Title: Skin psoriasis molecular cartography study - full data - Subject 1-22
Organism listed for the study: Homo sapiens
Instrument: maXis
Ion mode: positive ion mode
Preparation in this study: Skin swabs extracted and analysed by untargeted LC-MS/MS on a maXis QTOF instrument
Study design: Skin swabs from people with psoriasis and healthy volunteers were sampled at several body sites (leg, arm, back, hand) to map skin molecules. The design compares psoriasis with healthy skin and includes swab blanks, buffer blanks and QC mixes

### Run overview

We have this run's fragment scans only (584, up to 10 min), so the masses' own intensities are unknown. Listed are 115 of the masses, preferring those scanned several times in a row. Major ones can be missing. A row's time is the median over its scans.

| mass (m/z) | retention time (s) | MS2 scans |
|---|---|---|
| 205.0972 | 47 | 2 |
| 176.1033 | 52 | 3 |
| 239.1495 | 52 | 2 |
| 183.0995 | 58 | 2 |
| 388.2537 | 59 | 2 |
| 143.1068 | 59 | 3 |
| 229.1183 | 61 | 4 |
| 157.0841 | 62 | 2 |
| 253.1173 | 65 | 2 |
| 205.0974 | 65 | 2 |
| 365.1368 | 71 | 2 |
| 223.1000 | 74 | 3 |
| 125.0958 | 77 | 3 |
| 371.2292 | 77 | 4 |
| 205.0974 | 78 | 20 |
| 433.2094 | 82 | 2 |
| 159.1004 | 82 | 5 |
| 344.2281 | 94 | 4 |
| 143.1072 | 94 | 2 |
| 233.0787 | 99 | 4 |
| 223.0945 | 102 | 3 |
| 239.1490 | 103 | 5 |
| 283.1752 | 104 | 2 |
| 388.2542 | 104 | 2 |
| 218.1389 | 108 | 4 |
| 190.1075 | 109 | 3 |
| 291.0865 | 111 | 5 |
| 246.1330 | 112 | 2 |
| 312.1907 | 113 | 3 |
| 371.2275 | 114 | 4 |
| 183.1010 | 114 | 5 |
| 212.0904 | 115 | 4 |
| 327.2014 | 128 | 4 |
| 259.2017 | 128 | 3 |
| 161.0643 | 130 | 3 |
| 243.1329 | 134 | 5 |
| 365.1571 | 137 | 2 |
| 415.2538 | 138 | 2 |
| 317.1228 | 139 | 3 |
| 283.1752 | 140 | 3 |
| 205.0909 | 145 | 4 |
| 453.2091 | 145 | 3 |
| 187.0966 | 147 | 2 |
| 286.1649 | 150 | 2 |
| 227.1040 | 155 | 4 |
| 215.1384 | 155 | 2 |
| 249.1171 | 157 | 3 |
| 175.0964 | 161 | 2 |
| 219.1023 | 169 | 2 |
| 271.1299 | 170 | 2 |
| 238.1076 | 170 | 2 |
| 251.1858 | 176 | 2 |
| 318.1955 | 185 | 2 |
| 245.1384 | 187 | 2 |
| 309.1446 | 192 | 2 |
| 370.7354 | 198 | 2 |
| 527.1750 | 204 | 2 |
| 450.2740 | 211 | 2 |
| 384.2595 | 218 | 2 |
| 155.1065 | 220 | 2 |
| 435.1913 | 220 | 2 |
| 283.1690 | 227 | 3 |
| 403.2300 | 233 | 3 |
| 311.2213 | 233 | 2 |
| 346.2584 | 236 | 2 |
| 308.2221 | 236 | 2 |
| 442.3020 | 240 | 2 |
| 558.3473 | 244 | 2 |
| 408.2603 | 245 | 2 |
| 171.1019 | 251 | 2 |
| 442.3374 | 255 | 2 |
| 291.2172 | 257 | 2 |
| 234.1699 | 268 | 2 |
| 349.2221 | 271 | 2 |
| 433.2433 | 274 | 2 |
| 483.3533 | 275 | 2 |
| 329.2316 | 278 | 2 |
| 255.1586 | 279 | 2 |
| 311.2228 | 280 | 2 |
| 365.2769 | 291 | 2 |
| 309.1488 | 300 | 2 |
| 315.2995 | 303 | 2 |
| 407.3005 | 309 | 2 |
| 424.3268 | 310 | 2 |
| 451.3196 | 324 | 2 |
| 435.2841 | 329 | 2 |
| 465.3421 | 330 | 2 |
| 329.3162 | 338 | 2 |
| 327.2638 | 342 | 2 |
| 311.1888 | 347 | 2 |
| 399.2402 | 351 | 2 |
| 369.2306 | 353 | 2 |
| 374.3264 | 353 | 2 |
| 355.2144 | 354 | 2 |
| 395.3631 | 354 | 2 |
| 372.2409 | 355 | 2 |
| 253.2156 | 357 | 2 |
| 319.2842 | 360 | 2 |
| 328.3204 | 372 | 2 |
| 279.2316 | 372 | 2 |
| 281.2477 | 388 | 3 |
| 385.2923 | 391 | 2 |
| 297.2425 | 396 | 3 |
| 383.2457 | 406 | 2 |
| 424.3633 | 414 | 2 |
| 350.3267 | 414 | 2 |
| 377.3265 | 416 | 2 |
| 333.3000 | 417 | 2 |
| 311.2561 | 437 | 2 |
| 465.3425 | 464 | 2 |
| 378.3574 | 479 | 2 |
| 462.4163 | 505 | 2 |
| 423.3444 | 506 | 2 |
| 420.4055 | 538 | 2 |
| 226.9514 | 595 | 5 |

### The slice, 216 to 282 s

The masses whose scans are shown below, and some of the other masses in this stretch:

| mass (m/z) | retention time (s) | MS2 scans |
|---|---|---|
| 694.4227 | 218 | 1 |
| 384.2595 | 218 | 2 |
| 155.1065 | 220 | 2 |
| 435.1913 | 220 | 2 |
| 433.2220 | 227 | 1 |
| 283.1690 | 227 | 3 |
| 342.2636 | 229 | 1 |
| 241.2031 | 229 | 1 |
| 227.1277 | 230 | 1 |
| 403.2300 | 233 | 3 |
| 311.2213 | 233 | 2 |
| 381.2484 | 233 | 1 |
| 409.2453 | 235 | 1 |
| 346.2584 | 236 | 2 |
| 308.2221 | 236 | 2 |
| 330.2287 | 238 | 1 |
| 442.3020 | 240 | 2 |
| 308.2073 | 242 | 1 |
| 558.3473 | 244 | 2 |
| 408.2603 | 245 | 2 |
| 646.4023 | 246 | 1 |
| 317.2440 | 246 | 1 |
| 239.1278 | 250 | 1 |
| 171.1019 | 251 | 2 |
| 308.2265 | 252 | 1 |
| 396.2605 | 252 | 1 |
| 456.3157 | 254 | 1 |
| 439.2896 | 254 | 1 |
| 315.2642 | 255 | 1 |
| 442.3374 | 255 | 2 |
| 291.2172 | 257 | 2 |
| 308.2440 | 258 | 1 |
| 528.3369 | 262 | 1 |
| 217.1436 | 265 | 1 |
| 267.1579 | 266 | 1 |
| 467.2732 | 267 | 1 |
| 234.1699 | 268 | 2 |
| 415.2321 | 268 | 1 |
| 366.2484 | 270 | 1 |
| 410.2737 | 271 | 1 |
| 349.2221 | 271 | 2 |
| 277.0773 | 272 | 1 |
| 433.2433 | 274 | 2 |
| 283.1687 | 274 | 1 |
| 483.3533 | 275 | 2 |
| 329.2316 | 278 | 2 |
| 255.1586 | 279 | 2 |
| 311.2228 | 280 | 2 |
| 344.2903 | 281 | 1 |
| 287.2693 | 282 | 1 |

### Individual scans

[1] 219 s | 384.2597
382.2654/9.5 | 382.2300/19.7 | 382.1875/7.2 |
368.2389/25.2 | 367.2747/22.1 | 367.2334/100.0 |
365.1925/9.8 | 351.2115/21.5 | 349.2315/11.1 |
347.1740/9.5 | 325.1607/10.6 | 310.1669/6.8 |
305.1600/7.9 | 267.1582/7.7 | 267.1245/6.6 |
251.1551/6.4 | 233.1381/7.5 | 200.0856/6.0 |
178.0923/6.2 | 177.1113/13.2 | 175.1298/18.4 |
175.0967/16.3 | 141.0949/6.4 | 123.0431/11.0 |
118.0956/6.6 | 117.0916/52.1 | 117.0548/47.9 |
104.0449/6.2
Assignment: Likely formula C17H34O8 ([M+NH4]+, ion C17H38NO8+). A better scan would help confirm this. Estimated probability 0.92.
Chance of each structure for C17H34O8 [M+NH4]+: 8% CC(CO)OCC(C)OCC(C)OCC(C)OCC(C)OCC(=O)O (in silico); 3% CC(O)COC(C)COC(C)COC(C)COC(C)COCC(=O)O (in silico); 89% none of these
Fragment ions: 117.0548 C5H9O3+; 117.0916 C6H13O2+; 123.0431 C7H7O2+; 175.0967 C8H15O4+; 177.1113 C8H17O4+; 267.1582 C15H23O4+; 367.2334 C17H35O8+ (NH3 lost)

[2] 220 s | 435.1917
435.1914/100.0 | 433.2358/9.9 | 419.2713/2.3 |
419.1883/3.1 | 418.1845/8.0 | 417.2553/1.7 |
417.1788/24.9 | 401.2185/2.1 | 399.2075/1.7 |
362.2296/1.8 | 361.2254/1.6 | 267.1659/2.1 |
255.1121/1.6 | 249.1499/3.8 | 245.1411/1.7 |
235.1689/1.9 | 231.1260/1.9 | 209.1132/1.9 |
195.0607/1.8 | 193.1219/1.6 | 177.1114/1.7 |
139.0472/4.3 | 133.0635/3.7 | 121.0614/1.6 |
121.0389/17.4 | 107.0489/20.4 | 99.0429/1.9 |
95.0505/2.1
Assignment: Tentative composition C25H27N2O5+. Estimated probability 0.59.
Fragment ions: 99.0429 C5H7O2+; 107.0489 C7H7O+; 121.0389 C6H5N2O+; 121.0614 C3H9N2O3+; 133.0635 C9H9O+; 193.1219 C12H17O2+; 209.1132 C7H17N2O5+; 249.1499 C15H21O3+; 255.1121 C15H15N2O2+; 417.1788 C25H25N2O4+ (H2O lost); 435.1914 C25H27N2O5+ precursor

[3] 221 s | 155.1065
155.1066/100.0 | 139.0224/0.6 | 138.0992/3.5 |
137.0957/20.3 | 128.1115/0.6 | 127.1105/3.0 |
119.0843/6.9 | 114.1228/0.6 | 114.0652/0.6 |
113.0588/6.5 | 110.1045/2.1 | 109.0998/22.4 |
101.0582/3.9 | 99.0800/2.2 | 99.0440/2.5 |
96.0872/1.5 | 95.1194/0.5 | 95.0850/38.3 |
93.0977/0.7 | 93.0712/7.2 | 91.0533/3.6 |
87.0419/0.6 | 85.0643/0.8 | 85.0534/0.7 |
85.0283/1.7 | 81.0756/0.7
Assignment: Composition C9H15O2+; not identified further. Estimated probability 1.00.
Fragment ions: 85.0283 C4H5O2+ (C5H10 lost); 91.0533 C7H7+; 95.0850 C7H11+ (C2H4O2 lost); 99.0440 C5H7O2+ (C4H8 lost); 99.0800 C6H11O+ (C3H4O lost); 109.0998 C8H13+ (CH2O2 lost); 113.0588 C6H9O2+ (C3H6 lost); 119.0843 C9H11+ (2 H2O lost); 127.1105 C8H15O+ (CO lost); 137.0957 C9H13O+ (H2O lost); 155.1066 C9H15O2+ precursor

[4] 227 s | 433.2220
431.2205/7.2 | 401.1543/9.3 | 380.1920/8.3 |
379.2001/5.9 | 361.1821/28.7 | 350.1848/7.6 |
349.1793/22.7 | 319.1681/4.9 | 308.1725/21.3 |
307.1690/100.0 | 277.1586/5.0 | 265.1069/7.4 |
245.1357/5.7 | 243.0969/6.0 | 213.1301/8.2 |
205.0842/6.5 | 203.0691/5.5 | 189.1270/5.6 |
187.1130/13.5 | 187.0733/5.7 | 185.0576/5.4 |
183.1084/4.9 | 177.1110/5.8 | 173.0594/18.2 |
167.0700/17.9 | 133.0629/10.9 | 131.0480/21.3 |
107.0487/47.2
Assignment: Likely formula C24H32O7 ([M+H]+, ion C24H33O7+). Estimated probability 0.94.
Fragment ions: 107.0487 C7H7O+; 131.0480 C9H7O+; 167.0700 C9H11O3+; 173.0594 C11H9O2+; 187.1130 C13H15O+; 189.1270 C13H17O+; 203.0691 C12H11O3+; 205.0842 C12H13O3+; 265.1069 C14H17O5+; 307.1690 C21H23O2+; 319.1681 C22H23O2+; 349.1793 C23H25O3+; 361.1821 C24H25O3+

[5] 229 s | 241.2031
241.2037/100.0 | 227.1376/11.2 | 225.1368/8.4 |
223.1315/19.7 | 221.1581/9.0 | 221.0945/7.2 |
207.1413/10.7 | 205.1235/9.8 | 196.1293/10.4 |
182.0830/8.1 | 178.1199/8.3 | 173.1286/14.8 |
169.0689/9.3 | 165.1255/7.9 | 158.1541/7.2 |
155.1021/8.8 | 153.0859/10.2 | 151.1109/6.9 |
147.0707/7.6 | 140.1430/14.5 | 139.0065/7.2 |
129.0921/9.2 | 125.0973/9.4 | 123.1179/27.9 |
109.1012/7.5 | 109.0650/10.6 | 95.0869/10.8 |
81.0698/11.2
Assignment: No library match. No formula scored well. By mass alone: 140.1430 C9H18N+.

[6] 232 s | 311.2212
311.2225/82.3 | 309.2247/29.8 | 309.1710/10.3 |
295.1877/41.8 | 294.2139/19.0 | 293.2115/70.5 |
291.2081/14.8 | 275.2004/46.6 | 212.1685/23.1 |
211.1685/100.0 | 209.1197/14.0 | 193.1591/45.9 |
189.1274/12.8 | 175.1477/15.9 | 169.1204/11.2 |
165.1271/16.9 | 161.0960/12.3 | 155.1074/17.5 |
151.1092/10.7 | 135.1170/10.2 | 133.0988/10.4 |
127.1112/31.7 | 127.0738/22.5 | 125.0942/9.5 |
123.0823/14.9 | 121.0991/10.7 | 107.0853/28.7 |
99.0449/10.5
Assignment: Composition C18H31O4+; not identified further. Estimated probability 0.99.
Fragment ions: 99.0449 C5H7O2+; 107.0853 C8H11+; 127.1112 C8H15O+; 135.1170 C10H15+; 155.1074 C9H15O2+; 161.0960 C11H13O+; 165.1271 C11H17O+; 175.1477 C13H19+; 193.1591 C13H21O+; 211.1685 C13H23O2+; 275.2004 C18H27O2+ (2 H2O lost); 293.2115 C18H29O3+ (H2O lost); 311.2225 C18H31O4+ precursor

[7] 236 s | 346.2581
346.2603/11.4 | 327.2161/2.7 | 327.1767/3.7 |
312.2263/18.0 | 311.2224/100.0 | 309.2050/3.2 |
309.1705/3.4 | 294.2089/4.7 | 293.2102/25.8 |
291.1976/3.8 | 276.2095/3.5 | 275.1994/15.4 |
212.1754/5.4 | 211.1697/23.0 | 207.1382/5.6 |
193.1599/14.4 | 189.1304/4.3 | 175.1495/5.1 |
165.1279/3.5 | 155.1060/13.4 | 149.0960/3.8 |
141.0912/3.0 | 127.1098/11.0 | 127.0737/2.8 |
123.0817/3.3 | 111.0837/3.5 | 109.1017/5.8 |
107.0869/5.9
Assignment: Likely formula C18H32O5 ([M+NH4]+, ion C18H36NO5+). Estimated probability 0.98.
Fragment ions: 109.1017 C8H13+; 155.1060 C9H15O2+; 211.1697 C13H23O2+; 275.1994 C18H27O2+; 293.2102 C18H29O3+ (2 H2O + NH3 lost); 311.2224 C18H31O4+ (H2O + NH3 lost); 346.2603 C18H36NO5+ precursor

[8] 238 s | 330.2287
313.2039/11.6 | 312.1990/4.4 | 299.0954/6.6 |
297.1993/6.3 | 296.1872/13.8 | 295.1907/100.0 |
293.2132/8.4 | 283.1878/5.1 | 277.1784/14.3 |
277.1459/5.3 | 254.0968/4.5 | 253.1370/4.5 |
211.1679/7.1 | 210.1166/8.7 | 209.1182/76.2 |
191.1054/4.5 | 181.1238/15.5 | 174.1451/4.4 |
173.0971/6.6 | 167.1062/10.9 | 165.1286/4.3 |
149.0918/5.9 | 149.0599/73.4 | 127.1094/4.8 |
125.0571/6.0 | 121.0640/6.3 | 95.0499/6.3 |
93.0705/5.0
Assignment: Likely formula C17H28O5 ([M+NH4]+, ion C17H32NO5+). Estimated probability 0.93.
Fragment ions: 93.0705 C7H9+; 95.0499 C6H7O+; 121.0640 C8H9O+; 149.0599 C9H9O2+; 167.1062 C10H15O2+; 173.0971 C12H13O+; 211.1679 C13H23O2+; 277.1784 C17H25O3+ (2 H2O + NH3 lost); 295.1907 C17H27O4+ (H2O + NH3 lost); 296.1872 C16H26NO4+

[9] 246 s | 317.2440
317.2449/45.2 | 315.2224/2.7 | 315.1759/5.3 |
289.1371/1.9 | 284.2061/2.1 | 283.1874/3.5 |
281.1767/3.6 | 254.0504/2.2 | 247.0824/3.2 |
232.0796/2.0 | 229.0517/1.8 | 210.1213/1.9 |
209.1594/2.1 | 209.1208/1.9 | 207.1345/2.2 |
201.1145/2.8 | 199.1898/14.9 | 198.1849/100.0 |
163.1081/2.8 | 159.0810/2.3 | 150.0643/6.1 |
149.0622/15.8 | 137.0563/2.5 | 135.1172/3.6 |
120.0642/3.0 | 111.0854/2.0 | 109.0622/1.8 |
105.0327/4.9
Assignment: [M+H]+ of C16H32N2O4, probably 2-[2-(decanoylamino)ethyl-(2-hydroxyethyl)amino]acetic acid, CCCCCCCCCC(=O)NCCN(CCO)CC(=O)O. Estimated probability 0.71. Likely class: Carboxylic acids and derivatives.
Chance of each structure for C16H32N2O4 [M+H]+: 71% 2-[2-(decanoylamino)ethyl-(2-hydroxyethyl)amino]acetic acid, CCCCCCCCCC(=O)NCCN(CCO)CC(=O)O; 29% none of these
Fragment ions: 105.0327 C7H5O+; 198.1849 C12H24NO+ (*CCNC(=O)CCCCCCCCC); 317.2449 C16H33N2O4+ precursor

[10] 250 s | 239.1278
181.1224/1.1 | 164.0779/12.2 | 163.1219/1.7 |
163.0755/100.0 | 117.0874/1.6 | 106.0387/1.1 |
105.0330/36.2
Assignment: Likely formula C13H18O4 ([M+H]+, ion C13H19O4+). Estimated probability 1.00. Likely class: Benzene and substituted derivatives.
Fragment ions: 105.0330 C7H5O+; 163.0755 C10H11O2+ (C3H8O2 lost)

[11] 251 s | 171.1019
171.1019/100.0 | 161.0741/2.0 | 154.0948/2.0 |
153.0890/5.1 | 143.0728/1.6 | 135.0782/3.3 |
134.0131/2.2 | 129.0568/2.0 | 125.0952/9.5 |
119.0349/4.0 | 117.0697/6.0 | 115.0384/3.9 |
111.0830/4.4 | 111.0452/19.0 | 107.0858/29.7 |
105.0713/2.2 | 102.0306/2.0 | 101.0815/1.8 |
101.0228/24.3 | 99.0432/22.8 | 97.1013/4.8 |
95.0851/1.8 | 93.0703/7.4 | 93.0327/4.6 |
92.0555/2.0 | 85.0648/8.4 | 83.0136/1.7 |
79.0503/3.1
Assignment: Composition C9H15O3+; not identified further. Estimated probability 1.00.
Fragment ions: 83.0136 C4H3O2+ (C5H12O lost); 85.0648 C5H9O+ (C4H6O2 lost); 93.0327 C6H5O+; 93.0703 C7H9+ (C2H6O3 lost); 95.0851 C7H11+ (C2H4O3 lost); 97.1013 C7H13+ (C2H2O3 lost); 99.0432 C5H7O2+ (C4H8O lost); 101.0228 C4H5O3+ (C5H10 lost); 107.0858 C8H11+ (CH2O2 + H2O lost); 111.0452 C6H7O2+ (C3H8O lost); 115.0384 C5H7O3+ (C4H8 lost); 117.0697 C9H9+ (3 H2O lost); 125.0952 C8H13O+ (CH2O2 lost); 171.1019 C9H15O3+ precursor

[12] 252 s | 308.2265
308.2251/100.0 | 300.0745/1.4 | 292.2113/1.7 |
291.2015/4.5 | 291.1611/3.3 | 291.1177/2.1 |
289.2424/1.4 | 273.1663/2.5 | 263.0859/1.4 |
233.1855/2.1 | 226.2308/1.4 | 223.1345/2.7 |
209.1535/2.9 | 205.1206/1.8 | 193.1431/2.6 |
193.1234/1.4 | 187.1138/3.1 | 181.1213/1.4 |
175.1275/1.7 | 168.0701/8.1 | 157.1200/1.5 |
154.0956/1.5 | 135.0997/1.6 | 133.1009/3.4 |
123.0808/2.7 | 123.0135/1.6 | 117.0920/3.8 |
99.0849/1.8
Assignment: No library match. No formula scored well. Losses from the precursor: NH3 to 291.2015. By mass alone: 117.0920 C6H13O2+.

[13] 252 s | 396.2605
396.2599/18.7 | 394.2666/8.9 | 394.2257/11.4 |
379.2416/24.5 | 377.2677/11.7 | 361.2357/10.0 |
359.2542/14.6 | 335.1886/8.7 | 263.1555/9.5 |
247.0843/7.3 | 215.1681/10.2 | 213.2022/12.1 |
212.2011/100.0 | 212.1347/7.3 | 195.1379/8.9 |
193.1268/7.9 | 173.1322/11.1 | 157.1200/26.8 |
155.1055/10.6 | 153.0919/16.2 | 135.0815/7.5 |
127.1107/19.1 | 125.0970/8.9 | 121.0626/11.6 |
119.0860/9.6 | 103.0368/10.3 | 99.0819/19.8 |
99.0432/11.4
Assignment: Tentative composition C18H38NO8+. A better scan would help confirm this. Estimated probability 0.83.
Fragment ions: 99.0432 C5H7O2+; 119.0860 C9H11+; 125.0970 C8H13O+; 127.1107 C8H15O+; 135.0815 C9H11O+; 153.0919 C9H13O2+; 155.1055 C9H15O2+; 173.1322 C13H17+; 195.1379 C12H19O2+; 212.2011 C13H26NO+; 215.1681 C15H21N+•; 396.2599 C18H38NO8+ precursor

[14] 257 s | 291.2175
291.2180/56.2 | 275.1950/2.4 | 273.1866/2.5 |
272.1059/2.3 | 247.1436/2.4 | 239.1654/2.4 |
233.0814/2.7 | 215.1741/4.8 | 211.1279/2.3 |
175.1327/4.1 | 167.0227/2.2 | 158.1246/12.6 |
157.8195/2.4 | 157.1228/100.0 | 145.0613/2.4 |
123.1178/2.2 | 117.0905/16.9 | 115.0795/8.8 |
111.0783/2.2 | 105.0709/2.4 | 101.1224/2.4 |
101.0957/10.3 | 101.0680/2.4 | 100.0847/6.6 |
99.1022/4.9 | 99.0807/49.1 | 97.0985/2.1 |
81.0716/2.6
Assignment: Likely formula C15H30O5 ([M+H]+, ion C15H31O5+). Estimated probability 0.85.
Fragment ions: 99.0807 C6H11O+; 101.0957 C6H13O+; 117.0905 C6H13O2+; 157.1228 C9H17O2+; 175.1327 C9H19O3+; 291.2180 C15H31O5+ precursor

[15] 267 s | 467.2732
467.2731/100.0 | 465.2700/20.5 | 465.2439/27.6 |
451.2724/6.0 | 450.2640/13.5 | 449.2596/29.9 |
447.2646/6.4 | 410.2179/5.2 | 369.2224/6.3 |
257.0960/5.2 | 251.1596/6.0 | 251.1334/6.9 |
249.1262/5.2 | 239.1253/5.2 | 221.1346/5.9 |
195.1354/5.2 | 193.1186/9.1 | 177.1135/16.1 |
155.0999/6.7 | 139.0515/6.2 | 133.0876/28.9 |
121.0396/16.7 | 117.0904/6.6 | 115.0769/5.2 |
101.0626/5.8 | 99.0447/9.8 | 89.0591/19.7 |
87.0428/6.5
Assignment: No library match. No formula scored well. Losses from the precursor: HF to 447.2646. By mass alone: 99.0447 C5H7O2+, 89.0591 C4H9O2+, 87.0428 C4H7O2+.

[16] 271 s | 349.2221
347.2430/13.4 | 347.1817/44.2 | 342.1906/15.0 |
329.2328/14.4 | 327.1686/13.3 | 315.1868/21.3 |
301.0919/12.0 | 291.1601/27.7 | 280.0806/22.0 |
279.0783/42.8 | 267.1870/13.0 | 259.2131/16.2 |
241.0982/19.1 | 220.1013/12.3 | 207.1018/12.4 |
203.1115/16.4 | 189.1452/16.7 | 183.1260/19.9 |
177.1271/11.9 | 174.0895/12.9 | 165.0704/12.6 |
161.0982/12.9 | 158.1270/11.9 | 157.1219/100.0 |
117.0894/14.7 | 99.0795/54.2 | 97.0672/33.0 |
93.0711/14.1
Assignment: Composition C17H33O7+; not identified further. Another ion of the same compound would help confirm this. Much of the strong signal is not assigned to this ion.

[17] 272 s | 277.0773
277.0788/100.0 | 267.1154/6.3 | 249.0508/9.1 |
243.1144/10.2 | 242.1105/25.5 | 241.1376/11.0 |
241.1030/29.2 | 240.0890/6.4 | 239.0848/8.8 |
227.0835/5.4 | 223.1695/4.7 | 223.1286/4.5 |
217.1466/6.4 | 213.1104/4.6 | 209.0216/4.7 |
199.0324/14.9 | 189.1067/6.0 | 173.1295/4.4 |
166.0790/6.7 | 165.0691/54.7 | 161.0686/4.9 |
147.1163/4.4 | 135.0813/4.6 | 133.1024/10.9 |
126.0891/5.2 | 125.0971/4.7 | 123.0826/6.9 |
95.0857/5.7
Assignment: Tentative composition C19H14Cl+. A better scan would help confirm this.

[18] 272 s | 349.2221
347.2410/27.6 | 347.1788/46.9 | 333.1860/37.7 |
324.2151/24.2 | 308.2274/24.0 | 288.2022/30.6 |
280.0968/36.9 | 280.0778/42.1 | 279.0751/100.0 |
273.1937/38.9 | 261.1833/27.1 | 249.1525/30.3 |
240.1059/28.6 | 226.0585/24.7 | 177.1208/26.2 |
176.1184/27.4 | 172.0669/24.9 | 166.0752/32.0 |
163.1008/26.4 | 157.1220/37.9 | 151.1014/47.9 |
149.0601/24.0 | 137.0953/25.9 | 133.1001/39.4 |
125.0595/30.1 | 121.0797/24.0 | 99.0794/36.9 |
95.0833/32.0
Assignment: Tentative composition C17H33O7+. Another ion of the same compound would help confirm this. Much of the strong signal is not assigned to this ion.

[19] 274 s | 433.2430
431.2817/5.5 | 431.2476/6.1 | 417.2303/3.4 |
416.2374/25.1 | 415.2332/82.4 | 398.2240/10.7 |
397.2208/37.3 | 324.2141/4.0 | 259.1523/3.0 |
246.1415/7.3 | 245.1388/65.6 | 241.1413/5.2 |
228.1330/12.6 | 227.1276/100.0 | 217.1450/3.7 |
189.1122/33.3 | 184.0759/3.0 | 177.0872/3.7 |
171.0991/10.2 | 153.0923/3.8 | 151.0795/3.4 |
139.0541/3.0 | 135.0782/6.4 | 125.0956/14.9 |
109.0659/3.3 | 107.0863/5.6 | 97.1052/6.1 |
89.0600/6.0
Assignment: Tentative composition C21H37O9+.
Fragment ions: 89.0600 C4H9O2+; 107.0863 C8H11+; 125.0956 C8H13O+; 189.1122 C9H17O4+; 227.1276 C12H19O4+; 241.1413 C13H21O4+; 245.1388 C12H21O5+; 397.2208 C21H33O7+ (2 H2O lost); 415.2332 C21H35O8+ (H2O lost)

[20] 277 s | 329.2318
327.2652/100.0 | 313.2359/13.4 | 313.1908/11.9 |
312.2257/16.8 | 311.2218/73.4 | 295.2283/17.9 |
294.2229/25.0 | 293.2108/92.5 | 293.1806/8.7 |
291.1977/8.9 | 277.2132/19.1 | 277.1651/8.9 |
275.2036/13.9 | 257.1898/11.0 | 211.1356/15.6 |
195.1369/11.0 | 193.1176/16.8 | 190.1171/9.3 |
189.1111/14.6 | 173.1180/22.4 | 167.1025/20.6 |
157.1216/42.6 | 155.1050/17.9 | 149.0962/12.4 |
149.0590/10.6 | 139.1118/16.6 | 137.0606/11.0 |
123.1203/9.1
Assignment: Composition C18H33O5+; not identified further. Estimated probability 0.93.
Fragment ions: 137.0606 C8H9O2+; 139.1118 C9H15O+; 149.0590 C9H9O2+; 149.0962 C10H13O+; 157.1216 C9H17O2+; 173.1180 C9H17O3+; 189.1111 C9H17O4+; 195.1369 C12H19O2+; 257.1898 C18H25O+; 293.2108 C18H29O3+ (2 H2O lost); 311.2218 C18H31O4+ (H2O lost)

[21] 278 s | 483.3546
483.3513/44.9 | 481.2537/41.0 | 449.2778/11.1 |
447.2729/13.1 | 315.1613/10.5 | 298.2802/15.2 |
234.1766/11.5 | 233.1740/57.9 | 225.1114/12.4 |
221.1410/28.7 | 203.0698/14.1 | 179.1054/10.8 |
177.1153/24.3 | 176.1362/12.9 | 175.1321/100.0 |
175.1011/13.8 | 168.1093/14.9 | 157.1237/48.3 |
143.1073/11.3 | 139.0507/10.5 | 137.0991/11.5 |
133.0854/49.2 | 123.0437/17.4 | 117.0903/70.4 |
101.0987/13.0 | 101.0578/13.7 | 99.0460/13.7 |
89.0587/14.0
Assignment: [M+H]+ of C24H50O9, probably PPG (8), CC(O)COC(C)COC(C)COC(C)COC(C)COC(C)COC(C)COC(C)CO.

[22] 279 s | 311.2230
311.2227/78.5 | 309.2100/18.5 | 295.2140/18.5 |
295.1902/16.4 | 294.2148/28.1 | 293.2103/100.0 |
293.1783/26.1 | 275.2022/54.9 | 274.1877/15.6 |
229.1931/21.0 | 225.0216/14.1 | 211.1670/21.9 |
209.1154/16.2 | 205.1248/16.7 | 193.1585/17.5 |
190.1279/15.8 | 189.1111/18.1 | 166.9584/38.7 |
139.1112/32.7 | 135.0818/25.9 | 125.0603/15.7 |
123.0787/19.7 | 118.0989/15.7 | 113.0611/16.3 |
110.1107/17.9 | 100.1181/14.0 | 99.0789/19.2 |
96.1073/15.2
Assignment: Tentative composition C18H31O4+.

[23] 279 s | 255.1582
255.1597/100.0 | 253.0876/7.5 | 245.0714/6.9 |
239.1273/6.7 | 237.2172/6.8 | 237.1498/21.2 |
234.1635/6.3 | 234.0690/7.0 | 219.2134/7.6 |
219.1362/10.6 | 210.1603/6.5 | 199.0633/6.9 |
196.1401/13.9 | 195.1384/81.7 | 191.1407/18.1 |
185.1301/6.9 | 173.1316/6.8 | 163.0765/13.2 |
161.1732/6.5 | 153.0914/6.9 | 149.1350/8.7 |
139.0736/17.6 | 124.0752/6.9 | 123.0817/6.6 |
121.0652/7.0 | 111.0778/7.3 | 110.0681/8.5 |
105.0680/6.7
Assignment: Tentative composition C14H23O4+. Estimated probability 0.54.
Fragment ions: 121.0652 C8H9O+; 153.0914 C9H13O2+; 173.1316 C13H17+; 195.1384 C12H19O2+ (C2H4O2 lost); 219.1362 C14H19O2+ (2 H2O lost); 237.1498 C14H21O3+ (H2O lost); 239.1273 C13H19O4+ (CH4 lost); 255.1597 C14H23O4+ precursor

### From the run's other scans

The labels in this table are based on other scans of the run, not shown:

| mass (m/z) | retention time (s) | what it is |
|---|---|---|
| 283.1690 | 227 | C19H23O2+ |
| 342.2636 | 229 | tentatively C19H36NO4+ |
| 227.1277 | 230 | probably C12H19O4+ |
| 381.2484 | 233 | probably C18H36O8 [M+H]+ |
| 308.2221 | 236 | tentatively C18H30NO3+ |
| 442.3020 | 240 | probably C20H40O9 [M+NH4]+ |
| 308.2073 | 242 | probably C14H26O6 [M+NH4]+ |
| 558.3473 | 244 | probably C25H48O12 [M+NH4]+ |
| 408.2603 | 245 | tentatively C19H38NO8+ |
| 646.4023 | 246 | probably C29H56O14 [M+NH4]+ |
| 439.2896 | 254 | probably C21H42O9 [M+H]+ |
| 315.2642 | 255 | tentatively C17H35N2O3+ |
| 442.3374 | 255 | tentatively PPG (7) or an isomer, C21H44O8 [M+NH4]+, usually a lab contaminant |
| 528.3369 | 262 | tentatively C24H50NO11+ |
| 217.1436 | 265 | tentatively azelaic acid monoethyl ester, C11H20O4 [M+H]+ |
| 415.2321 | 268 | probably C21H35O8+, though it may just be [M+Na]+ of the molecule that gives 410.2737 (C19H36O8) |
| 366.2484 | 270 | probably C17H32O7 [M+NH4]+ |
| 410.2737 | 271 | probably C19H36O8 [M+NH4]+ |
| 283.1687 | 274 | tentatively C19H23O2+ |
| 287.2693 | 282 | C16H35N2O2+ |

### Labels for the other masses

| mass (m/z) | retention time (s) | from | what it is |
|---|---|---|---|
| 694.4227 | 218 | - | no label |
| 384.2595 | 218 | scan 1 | probably C17H34O8 [M+NH4]+ |
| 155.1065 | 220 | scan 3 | C9H15O2+ |
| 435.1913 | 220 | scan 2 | tentatively C25H27N2O5+ |
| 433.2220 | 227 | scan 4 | probably C24H32O7 [M+H]+ |
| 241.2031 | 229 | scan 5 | no label |
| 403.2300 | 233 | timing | probably [M+Na]+ of the molecule that gives 381.2484 (C18H36O8) |
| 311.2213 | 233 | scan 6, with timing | probably [M+H-H2O]+ of the molecule that gives 346.2584 (C18H32O5) |
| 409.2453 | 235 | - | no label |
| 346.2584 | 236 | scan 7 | probably C18H32O5 [M+NH4]+ |
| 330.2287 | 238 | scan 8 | probably C17H28O5 [M+NH4]+ |
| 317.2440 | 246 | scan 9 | likely 2-[2-(decanoylamino)ethyl-(2-hydroxyethyl)amino]acetic acid, C16H32N2O4 [M+H]+, usually a lab contaminant |
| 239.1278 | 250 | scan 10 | probably C13H18O4 [M+H]+ |
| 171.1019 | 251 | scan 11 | C9H15O3+ |
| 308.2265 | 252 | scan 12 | no label |
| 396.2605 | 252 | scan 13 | tentatively C18H38NO8+ |
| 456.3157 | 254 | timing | probably [M+NH4]+ of the molecule that gives 439.2896 (C21H42O9) |
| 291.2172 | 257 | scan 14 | probably C15H30O5 [M+H]+ |
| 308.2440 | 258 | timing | probably [M+NH4]+ of the molecule that gives 291.2172 (C15H30O5) |
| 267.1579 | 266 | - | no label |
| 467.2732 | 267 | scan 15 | no label |
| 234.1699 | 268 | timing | probably [M+NH4]+ of the molecule that gives 217.1436 (tentatively azelaic acid monoethyl ester) |
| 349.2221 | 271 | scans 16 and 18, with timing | probably [M+H]+ of the molecule that gives 366.2484 (C17H32O7) |
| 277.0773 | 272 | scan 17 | tentatively C19H14Cl+ |
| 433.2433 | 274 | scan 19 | tentatively C21H37O9+ |
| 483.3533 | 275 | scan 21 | likely PPG (8), C24H50O9 [M+H]+, usually a lab contaminant |
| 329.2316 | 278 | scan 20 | C18H33O5+ |
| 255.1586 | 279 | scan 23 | tentatively C14H23O4+ |
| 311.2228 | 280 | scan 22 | tentatively C18H31O4+ |
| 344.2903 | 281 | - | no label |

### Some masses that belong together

- At 233 s, 2 masses probably come from one molecule, C18H36O8: 381.2484 [M+H]+ and 403.2300 [M+Na]+.
- At 236 s, 2 masses probably come from one molecule, C18H32O5: 346.2584 [M+NH4]+ and 311.2213 [M+H-H2O]+.
- At 254 s, 2 masses probably come from one molecule, C21H42O9: 439.2896 [M+H]+ and 456.3157 [M+NH4]+.
- At 257 s, 2 masses probably come from one molecule, C15H30O5: 291.2172 [M+H]+ and 308.2440 [M+NH4]+.
- At 265 s, 2 masses probably come from one molecule, tentatively azelaic acid monoethyl ester (C11H20O4): 217.1436 [M+H]+ and 234.1699 [M+NH4]+.
- At 270 s, 2 masses probably come from one molecule, C17H32O7: 366.2484 [M+NH4]+ and 349.2221 [M+H]+.